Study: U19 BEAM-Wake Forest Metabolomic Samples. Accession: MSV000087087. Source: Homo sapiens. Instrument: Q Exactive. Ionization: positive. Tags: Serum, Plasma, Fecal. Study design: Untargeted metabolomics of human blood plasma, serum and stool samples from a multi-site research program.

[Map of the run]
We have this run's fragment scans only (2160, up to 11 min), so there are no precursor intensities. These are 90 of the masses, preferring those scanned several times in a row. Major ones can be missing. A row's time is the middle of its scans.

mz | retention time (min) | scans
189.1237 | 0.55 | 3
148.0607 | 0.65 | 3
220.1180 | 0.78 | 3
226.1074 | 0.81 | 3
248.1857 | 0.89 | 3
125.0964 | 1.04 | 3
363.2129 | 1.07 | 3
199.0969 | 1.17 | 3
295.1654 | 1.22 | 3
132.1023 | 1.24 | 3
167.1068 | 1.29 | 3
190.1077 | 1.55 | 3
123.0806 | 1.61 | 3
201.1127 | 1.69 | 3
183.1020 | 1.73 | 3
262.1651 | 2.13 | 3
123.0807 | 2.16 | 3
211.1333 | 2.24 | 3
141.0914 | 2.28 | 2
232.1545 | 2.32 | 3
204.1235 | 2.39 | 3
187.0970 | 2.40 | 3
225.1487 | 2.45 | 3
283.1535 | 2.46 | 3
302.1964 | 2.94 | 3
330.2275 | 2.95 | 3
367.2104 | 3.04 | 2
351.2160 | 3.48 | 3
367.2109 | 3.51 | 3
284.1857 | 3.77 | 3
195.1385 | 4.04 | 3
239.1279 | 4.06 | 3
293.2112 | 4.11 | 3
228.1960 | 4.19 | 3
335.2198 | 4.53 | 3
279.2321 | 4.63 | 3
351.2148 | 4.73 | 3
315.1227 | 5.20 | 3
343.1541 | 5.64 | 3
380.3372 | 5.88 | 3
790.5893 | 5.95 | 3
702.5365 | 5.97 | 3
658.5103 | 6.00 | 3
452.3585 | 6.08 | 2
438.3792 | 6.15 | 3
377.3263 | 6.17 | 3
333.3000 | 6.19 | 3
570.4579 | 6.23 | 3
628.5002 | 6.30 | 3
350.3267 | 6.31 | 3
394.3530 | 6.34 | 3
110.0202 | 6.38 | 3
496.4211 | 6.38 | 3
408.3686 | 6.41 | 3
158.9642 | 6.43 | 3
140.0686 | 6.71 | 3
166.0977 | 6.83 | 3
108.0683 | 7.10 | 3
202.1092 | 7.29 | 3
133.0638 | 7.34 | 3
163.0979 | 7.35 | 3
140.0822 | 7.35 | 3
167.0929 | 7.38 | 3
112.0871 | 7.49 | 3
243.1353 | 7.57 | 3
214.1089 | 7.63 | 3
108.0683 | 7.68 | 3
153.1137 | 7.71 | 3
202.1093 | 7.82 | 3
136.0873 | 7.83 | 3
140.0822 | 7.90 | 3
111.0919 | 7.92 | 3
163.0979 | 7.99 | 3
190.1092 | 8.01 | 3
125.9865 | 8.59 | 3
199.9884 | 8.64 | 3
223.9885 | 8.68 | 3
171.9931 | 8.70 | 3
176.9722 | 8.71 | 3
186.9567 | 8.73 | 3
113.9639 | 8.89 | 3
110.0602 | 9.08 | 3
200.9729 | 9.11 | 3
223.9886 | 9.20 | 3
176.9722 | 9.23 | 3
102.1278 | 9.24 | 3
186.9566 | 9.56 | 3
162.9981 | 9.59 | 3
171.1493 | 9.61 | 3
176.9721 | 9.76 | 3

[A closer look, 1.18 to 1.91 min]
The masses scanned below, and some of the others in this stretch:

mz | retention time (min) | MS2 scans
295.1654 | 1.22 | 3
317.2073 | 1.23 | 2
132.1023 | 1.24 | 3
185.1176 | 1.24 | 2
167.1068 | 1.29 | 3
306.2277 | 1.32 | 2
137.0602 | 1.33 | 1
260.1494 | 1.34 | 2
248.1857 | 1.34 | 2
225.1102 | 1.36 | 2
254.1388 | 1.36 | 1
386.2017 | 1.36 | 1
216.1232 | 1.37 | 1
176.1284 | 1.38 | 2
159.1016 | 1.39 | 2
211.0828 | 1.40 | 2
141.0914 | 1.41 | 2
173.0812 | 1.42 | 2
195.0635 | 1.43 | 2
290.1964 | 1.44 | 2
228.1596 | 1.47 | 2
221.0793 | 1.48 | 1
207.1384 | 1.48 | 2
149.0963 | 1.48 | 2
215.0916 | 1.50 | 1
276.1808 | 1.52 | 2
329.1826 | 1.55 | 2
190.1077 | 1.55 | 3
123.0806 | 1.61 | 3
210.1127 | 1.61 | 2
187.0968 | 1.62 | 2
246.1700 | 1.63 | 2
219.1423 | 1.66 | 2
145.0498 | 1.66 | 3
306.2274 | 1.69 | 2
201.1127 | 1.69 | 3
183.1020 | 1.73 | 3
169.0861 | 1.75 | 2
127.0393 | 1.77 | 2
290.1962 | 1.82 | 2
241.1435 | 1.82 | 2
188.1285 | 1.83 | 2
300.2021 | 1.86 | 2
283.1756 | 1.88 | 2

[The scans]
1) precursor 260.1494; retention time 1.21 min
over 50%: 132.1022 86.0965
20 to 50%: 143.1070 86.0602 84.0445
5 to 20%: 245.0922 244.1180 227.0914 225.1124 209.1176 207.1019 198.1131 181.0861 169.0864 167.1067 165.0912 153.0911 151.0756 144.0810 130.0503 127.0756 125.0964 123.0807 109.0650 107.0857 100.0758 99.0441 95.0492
Ion C12H22NO5+, likely [M+H]+ of C12H21NO5; structure open. Estimated probability 0.97. Likely class: Carboxylic acids and derivatives.
Fragment ions:
m/z 84.0445 C4H6NO+
m/z 86.0602 C4H8NO+
m/z 86.0965 C5H12N+
m/z 95.0492 C6H7O+
m/z 99.0441 C5H7O2+
m/z 100.0758 C5H10NO+
m/z 107.0857 C8H11+
m/z 109.0650 C7H9O+
m/z 123.0807 C8H11O+
m/z 125.0964 C8H13O+
m/z 127.0756 C7H11O2+
m/z 130.0503 C5H8NO3+
m/z 132.1022 C6H14NO2+
m/z 143.1070 C8H15O2+
m/z 144.0810 C10H10N+
m/z 151.0756 C9H11O2+
m/z 153.0911 C9H13O2+
m/z 165.0912 C10H13O2+
m/z 167.1067 C10H15O2+
m/z 169.0864 C9H13O3+
m/z 181.0861 C10H13O3+
m/z 198.1131 C10H16NO3+
m/z 207.1019 C12H15O3+
m/z 225.1124 C12H17O4+
m/z 244.1180 C11H18NO5+

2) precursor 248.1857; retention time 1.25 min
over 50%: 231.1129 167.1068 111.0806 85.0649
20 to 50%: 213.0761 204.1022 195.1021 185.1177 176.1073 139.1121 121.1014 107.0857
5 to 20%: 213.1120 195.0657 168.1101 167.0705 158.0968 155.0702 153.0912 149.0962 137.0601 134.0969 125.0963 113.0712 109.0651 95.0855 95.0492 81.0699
Ion C12H26NO4+, likely [M+NH4]+ of C12H22O4; structure open. Estimated probability 0.90.
Fragment ions:
m/z 81.0699 C6H9+
m/z 85.0649 C5H9O+
m/z 95.0492 C6H7O+
m/z 95.0855 C7H11+
m/z 107.0857 C8H11+
m/z 109.0651 C7H9O+
m/z 111.0806 C7H11O+
m/z 121.1014 C9H13+
m/z 125.0963 C8H13O+
m/z 139.1121 C9H15O+
m/z 149.0962 C10H13O+
m/z 153.0912 C9H13O2+
m/z 167.1068 C10H15O2+
m/z 185.1177 C10H17O3+

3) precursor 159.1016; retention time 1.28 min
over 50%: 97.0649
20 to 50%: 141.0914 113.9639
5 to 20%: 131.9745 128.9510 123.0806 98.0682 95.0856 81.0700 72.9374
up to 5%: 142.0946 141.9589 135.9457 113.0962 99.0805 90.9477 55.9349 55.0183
Ion C8H15O3+, likely [M+H]+ of C8H14O3; structure open. Estimated probability 0.97.
Fragment ions:
m/z 81.0700 C6H9+
m/z 95.0856 C7H11+
m/z 97.0649 C6H9O+
m/z 123.0806 C8H11O+
m/z 141.0914 C8H13O2+
Chance of each structure for C8H14O3 [M+H]+:
3-(oxan-2-yl)propanoic acid, O=C(O)CCC1CCCCO1, p=0.10
other, p=0.90

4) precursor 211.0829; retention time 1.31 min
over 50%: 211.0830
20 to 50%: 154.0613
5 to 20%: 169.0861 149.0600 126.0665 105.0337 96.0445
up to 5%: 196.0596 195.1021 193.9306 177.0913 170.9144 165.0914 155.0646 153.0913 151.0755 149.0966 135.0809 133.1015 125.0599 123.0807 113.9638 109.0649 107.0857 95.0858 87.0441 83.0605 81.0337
Ion C8H11N4O3+, likely [M+H]+ of C8H10N4O3; structure open. Estimated probability 0.97. Likely class: Imidazopyrimidines.
Fragment ions:
m/z 81.0337 C5H5O+
m/z 83.0605 C4H7N2+
m/z 87.0441 C4H7O2+
m/z 96.0445 C5H6NO+
m/z 126.0665 C5H8N3O+
m/z 154.0613 C6H8N3O2+
m/z 196.0596 C7H8N4O3+•
m/z 211.0830 C8H11N4O3+ precursor
Chance of each structure for C8H10N4O3 [M+H]+:
1,3,7-trimethyluric acid, Cn1c(=O)c2c(nc(O)n2C)n(C)c1=O, p=0.41
1,7,9-trimethyl-3H-purine-2,6,8-trione, Cn1c(=O)[nH]c2c(c1=O)n(C)c(=O)n2C, p=0.12
1,3,9-trimethyluric acid, Cn1c(=O)c2[nH]c(=O)n(C)c2n(C)c1=O, p=0.10
other, p=0.37

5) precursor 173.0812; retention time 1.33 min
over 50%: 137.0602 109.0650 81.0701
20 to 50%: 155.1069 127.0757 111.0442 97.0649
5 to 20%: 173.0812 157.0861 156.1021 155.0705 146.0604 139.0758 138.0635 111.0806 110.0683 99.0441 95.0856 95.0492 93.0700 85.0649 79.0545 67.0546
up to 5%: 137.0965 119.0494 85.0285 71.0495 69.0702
Composition C8H13O4+; not identified further. Estimated probability 1.00.
Fragment ions:
m/z 67.0546 C5H7+
m/z 69.0702 C5H9+
m/z 71.0495 C4H7O+
m/z 79.0545 C6H7+
m/z 81.0701 C6H9+
m/z 85.0285 C4H5O2+
m/z 85.0649 C5H9O+
m/z 93.0700 C7H9+
m/z 95.0492 C6H7O+
m/z 95.0856 C7H11+
m/z 97.0649 C6H9O+
m/z 99.0441 C5H7O2+
m/z 109.0650 C7H9O+
m/z 111.0442 C6H7O2+
m/z 111.0806 C7H11O+
m/z 127.0757 C7H11O2+
m/z 137.0602 C8H9O2+
m/z 155.0705 C8H11O3+
m/z 173.0812 C8H13O4+ precursor

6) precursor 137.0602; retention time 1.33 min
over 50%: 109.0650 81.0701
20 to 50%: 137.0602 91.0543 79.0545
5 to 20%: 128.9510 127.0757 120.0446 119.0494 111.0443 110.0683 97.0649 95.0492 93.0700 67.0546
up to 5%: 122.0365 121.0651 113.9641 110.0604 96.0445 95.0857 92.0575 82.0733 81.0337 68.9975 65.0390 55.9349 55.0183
Composition C8H9O2+; not identified further. Estimated probability 1.00.
Fragment ions:
m/z 55.0183 C3H3O+
m/z 67.0546 C5H7+
m/z 79.0545 C6H7+
m/z 81.0701 C6H9+
m/z 91.0543 C7H7+
m/z 93.0700 C7H9+
m/z 95.0492 C6H7O+
m/z 109.0650 C7H9O+
m/z 111.0443 C6H7O2+
m/z 119.0494 C8H7O+
m/z 137.0602 C8H9O2+ precursor

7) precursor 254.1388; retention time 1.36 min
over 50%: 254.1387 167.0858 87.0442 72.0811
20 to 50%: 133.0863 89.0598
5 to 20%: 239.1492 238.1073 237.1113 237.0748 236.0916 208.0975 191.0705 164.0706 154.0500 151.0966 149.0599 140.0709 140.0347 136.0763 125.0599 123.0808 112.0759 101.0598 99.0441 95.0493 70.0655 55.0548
Tentative composition C13H20NO4+. Estimated probability 0.81.
Fragment ions:
m/z 55.0548 C4H7+
m/z 70.0655 C4H8N+
m/z 72.0811 C4H10N+
m/z 87.0442 C4H7O2+
m/z 89.0598 C4H9O2+
m/z 95.0493 C6H7O+
m/z 99.0441 C5H7O2+
m/z 101.0598 C5H9O2+
m/z 112.0759 C6H10NO+
m/z 123.0808 C8H11O+
m/z 125.0599 C7H9O2+
m/z 133.0863 C6H13O3+
m/z 136.0763 C8H10NO+
m/z 140.0347 C6H6NO3+
m/z 140.0709 C7H10NO2+
m/z 149.0599 C9H9O2+
m/z 151.0966 C6H15O4+
m/z 154.0500 C7H8NO3+
m/z 164.0706 C9H10NO2+
m/z 191.0705 C11H11O3+
m/z 208.0975 C11H14NO3+
m/z 238.1073 C12H16NO4+
m/z 254.1387 C13H20NO4+ precursor

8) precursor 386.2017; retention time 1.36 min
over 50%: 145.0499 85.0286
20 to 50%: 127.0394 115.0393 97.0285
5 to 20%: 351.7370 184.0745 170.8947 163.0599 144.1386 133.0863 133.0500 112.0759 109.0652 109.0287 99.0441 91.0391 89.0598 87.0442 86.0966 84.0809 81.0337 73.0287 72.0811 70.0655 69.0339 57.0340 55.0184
Ion C15H32NO10+, likely [M+NH4]+ of C15H28O10; structure open. Estimated probability 0.95.
Fragment ions:
m/z 55.0184 C3H3O+
m/z 57.0340 C3H5O+
m/z 69.0339 C4H5O+
m/z 73.0287 C3H5O2+
m/z 81.0337 C5H5O+
m/z 85.0286 C4H5O2+
m/z 87.0442 C4H7O2+
m/z 89.0598 C4H9O2+
m/z 91.0391 C3H7O3+
m/z 97.0285 C5H5O2+
m/z 99.0441 C5H7O2+
m/z 109.0287 C6H5O2+
m/z 109.0652 C7H9O+
m/z 115.0393 C5H7O3+
m/z 127.0394 C6H7O3+
m/z 133.0500 C5H9O4+
m/z 133.0863 C6H13O3+
m/z 145.0499 C6H9O4+
m/z 163.0599 C6H11O5+

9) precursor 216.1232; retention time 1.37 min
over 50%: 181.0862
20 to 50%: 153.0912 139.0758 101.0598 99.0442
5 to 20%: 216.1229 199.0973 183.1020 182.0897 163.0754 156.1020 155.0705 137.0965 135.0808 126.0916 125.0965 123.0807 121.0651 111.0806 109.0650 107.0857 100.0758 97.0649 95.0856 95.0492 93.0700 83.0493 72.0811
Composition C10H18NO4+; not identified further. Estimated probability 1.00.
Fragment ions:
m/z 83.0493 C5H7O+
m/z 93.0700 C7H9+
m/z 95.0492 C6H7O+
m/z 95.0856 C7H11+
m/z 97.0649 C6H9O+
m/z 99.0442 C5H7O2+
m/z 101.0598 C5H9O2+
m/z 107.0857 C8H11+
m/z 109.0650 C7H9O+
m/z 111.0806 C7H11O+
m/z 121.0651 C8H9O+
m/z 123.0807 C8H11O+
m/z 125.0965 C8H13O+
m/z 135.0808 C9H11O+
m/z 137.0965 C9H13O+
m/z 139.0758 C8H11O2+
m/z 153.0912 C9H13O2+
m/z 155.0705 C8H11O3+
m/z 156.1020 C8H14NO2+
m/z 163.0754 C10H11O2+
m/z 181.0862 C10H13O3+
m/z 199.0973 C10H15O4+
m/z 216.1229 C10H18NO4+ precursor

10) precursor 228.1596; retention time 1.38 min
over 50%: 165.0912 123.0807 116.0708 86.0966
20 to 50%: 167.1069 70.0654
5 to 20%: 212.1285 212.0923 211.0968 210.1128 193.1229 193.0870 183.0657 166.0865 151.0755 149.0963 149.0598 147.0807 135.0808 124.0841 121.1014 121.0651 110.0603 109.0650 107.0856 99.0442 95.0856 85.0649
Composition C12H22NO3+; not identified further. Estimated probability 1.00.
Fragment ions:
m/z 85.0649 C5H9O+
m/z 95.0856 C7H11+
m/z 99.0442 C5H7O2+
m/z 107.0856 C8H11+
m/z 109.0650 C7H9O+
m/z 121.0651 C8H9O+
m/z 121.1014 C9H13+
m/z 123.0807 C8H11O+
m/z 135.0808 C9H11O+
m/z 147.0807 C10H11O+
m/z 149.0963 C10H13O+
m/z 151.0755 C9H11O2+
m/z 165.0912 C10H13O2+
m/z 166.0865 C9H12NO2+
m/z 167.1069 C10H15O2+
m/z 193.1229 C12H17O2+
m/z 212.1285 C11H18NO3+

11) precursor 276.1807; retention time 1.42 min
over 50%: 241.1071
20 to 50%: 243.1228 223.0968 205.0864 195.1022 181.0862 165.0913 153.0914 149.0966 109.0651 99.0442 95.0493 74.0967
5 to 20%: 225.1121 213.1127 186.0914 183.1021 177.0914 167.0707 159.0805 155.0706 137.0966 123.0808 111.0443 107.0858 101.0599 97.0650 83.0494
Tentative composition C13H26NO5+. Estimated probability 0.78.
Fragment ions:
m/z 83.0494 C5H7O+
m/z 95.0493 C6H7O+
m/z 97.0650 C6H9O+
m/z 99.0442 C5H7O2+
m/z 101.0599 C5H9O2+
m/z 107.0858 C8H11+
m/z 109.0651 C7H9O+
m/z 111.0443 C6H7O2+
m/z 123.0808 C8H11O+
m/z 137.0966 C9H13O+
m/z 149.0966 C10H13O+
m/z 159.0805 C11H11O+
m/z 165.0913 C10H13O2+
m/z 177.0914 C11H13O2+
m/z 181.0862 C10H13O3+
m/z 183.1021 C10H15O3+
m/z 195.1022 C11H15O3+
m/z 213.1127 C11H17O4+

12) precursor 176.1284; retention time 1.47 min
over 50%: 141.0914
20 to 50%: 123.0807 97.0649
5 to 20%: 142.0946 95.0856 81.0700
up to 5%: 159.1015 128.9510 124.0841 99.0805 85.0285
Elutes with scan 3, and together they fit one molecule, C8H14O3, as [M+H]+ there and [M+NH4]+ here. The ion is then C8H18NO3+.
Fragment ions:
m/z 81.0700 C6H9+
m/z 85.0285 C4H5O2+
m/z 95.0856 C7H11+
m/z 97.0649 C6H9O+
m/z 123.0807 C8H11O+
m/z 141.0914 C8H13O2+

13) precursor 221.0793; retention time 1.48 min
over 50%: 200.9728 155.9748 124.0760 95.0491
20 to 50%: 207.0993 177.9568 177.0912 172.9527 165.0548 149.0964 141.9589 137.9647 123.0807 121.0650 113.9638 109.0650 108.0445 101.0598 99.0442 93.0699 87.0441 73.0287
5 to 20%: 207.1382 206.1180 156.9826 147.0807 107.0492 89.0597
Small ions: 149.0964 C10H13O+, 123.0807 C8H11O+, 121.0650 C8H9O+, 109.0650 C7H9O+, 107.0492 C7H7O+, 101.0598 C5H9O2+, 99.0442 C5H7O2+, 95.0491 C6H7O+, 93.0699 C7H9+, 89.0597 C4H9O2+, 87.0441 C4H7O2+, 73.0287 C3H5O2+. Often a marker: 89.0597 (polyethylene glycol unit); isomers are possible.

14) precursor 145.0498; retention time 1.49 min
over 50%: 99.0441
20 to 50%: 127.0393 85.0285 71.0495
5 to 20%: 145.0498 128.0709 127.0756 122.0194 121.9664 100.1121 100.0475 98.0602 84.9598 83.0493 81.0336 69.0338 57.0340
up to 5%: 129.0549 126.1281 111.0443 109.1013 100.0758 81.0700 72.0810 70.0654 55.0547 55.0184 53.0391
Composition C6H9O4+; not identified further. Estimated probability 1.00.
Fragment ions:
m/z 53.0391 C4H5+
m/z 55.0547 C4H7+
m/z 57.0340 C3H5O+
m/z 69.0338 C4H5O+
m/z 71.0495 C4H7O+
m/z 81.0336 C5H5O+
m/z 83.0493 C5H7O+
m/z 85.0285 C4H5O2+
m/z 99.0441 C5H7O2+
m/z 127.0393 C6H7O3+
m/z 145.0498 C6H9O4+ precursor

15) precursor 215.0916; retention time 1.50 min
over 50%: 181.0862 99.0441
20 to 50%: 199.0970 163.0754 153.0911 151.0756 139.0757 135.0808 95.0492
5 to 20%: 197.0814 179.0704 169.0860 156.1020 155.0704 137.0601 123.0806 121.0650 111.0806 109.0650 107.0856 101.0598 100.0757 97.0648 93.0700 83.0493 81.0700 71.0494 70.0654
Level 4: C10H14O5 | [M+H]+.
Fragment ions:
m/z 71.0494 C4H7O+
m/z 81.0700 C6H9+
m/z 83.0493 C5H7O+
m/z 93.0700 C7H9+
m/z 95.0492 C6H7O+
m/z 97.0648 C6H9O+
m/z 99.0441 C5H7O2+
m/z 101.0598 C5H9O2+
m/z 107.0856 C8H11+
m/z 109.0650 C7H9O+
m/z 111.0806 C7H11O+
m/z 121.0650 C8H9O+
m/z 123.0806 C8H11O+
m/z 135.0808 C9H11O+
m/z 137.0601 C8H9O2+
m/z 139.0757 C8H11O2+
m/z 151.0756 C9H11O2+
m/z 153.0911 C9H13O2+
m/z 155.0704 C8H11O3+
m/z 169.0860 C9H13O3+
m/z 179.0704 C10H11O3+
m/z 197.0814 C10H13O4+

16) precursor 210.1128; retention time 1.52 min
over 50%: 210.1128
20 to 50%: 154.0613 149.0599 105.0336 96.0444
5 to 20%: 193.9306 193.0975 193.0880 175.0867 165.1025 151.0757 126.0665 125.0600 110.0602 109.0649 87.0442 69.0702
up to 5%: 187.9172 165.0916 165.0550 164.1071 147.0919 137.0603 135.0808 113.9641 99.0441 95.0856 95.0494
Composition C11H16NO3+; not identified further. Estimated probability 0.93.
Fragment ions:
m/z 69.0702 C5H9+
m/z 87.0442 C4H7O2+
m/z 95.0494 C6H7O+
m/z 95.0856 C7H11+
m/z 96.0444 C5H6NO+
m/z 99.0441 C5H7O2+
m/z 105.0336 C7H5O+
m/z 109.0649 C7H9O+
m/z 110.0602 C6H8NO+
m/z 125.0600 C7H9O2+
m/z 135.0808 C9H11O+
m/z 137.0603 C8H9O2+
m/z 149.0599 C9H9O2+
m/z 151.0757 C9H11O2+
m/z 164.1071 C10H14NO+
m/z 165.0550 C9H9O3+
m/z 165.0916 C10H13O2+
m/z 210.1128 C11H16NO3+ precursor

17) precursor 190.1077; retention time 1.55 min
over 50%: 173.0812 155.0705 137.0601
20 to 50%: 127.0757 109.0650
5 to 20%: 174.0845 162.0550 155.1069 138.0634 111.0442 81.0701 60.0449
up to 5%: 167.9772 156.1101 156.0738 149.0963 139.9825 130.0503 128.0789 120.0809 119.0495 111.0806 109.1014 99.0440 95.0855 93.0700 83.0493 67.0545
Ion C8H16NO4+, likely [M+NH4]+ of C8H12O4; structure open. Estimated probability 0.94.
Fragment ions:
m/z 81.0701 C6H9+
m/z 93.0700 C7H9+
m/z 109.0650 C7H9O+
m/z 111.0442 C6H7O2+
m/z 111.0806 C7H11O+
m/z 127.0757 C7H11O2+
m/z 137.0601 C8H9O2+
m/z 155.0705 C8H11O3+
m/z 173.0812 C8H13O4+

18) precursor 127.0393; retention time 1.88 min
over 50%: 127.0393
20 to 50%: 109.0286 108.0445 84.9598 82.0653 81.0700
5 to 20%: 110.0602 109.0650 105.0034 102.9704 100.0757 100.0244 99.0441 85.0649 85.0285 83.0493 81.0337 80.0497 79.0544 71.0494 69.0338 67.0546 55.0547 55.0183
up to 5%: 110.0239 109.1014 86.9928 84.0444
Tentative composition C6H7O3+. This scan alone may not settle the call.

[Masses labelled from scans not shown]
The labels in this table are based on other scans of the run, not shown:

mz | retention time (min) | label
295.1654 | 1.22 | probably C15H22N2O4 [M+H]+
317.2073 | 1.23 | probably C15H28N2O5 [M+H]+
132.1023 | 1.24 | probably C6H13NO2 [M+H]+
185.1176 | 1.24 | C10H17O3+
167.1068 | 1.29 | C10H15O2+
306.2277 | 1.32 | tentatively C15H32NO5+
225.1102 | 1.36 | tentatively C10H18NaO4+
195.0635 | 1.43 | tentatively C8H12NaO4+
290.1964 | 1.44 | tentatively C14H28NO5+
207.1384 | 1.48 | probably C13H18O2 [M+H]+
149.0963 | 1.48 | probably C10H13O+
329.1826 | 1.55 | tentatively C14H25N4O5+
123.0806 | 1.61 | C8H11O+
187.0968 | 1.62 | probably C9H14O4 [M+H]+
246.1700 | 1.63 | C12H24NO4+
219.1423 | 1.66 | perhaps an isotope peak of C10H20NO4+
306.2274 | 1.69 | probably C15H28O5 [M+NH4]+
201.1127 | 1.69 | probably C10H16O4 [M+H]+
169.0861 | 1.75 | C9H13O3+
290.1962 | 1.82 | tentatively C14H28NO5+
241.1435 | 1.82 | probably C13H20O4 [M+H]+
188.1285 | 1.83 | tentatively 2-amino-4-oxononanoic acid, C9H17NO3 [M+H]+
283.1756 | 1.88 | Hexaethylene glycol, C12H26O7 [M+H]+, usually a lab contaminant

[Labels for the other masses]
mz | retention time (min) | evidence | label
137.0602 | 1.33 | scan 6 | C8H9O2+
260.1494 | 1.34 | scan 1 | probably C12H21NO5 [M+H]+
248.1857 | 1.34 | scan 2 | probably C12H22O4 [M+NH4]+
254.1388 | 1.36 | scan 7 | tentatively C13H20NO4+
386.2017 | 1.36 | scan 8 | probably C15H28O10 [M+NH4]+
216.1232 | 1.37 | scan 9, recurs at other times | C10H18NO4+ (perhaps background, or a peak's tail)
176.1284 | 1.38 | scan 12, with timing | probably [M+NH4]+ of the molecule that gives 159.1016 (C8H14O3)
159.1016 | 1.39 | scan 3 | probably C8H14O3 [M+H]+
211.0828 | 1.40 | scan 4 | probably C8H10N4O3 [M+H]+
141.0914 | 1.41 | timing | probably [M+H-H2O]+ of the molecule that gives 159.1016 (C8H14O3)
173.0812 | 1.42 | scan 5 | C8H13O4+
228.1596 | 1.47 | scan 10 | C12H22NO3+
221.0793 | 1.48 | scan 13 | unlabelled
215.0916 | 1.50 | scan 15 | probably C10H14O5 [M+H]+
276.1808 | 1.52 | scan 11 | tentatively C13H26NO5+
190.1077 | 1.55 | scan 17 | probably C8H12O4 [M+NH4]+
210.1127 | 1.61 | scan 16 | C11H16NO3+
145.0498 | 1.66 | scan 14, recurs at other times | C6H9O4+ (perhaps background, or a peak's tail)
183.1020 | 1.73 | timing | probably [M+H-H2O]+ of the molecule that gives 201.1127 (C10H16O4)
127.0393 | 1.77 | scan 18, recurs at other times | tentatively C6H7O3+ (perhaps background, or a peak's tail)
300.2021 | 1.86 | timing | probably [M+NH4]+ of the molecule that gives 283.1756 (Hexaethylene glycol), usually a lab contaminant

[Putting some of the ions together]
- At 1.39 min, 3 masses probably come from one molecule, C8H14O3: 159.1016 [M+H]+, 176.1284 [M+NH4]+ and 141.0914 [M+H-H2O]+.
- At 1.69 min, 2 masses probably come from one molecule, C10H16O4: 201.1127 [M+H]+ and 183.1020 [M+H-H2O]+.
- At 1.88 min, 2 masses probably come from one molecule, Hexaethylene glycol (C12H26O7), usually a lab contaminant: 283.1756 [M+H]+ and 300.2021 [M+NH4]+.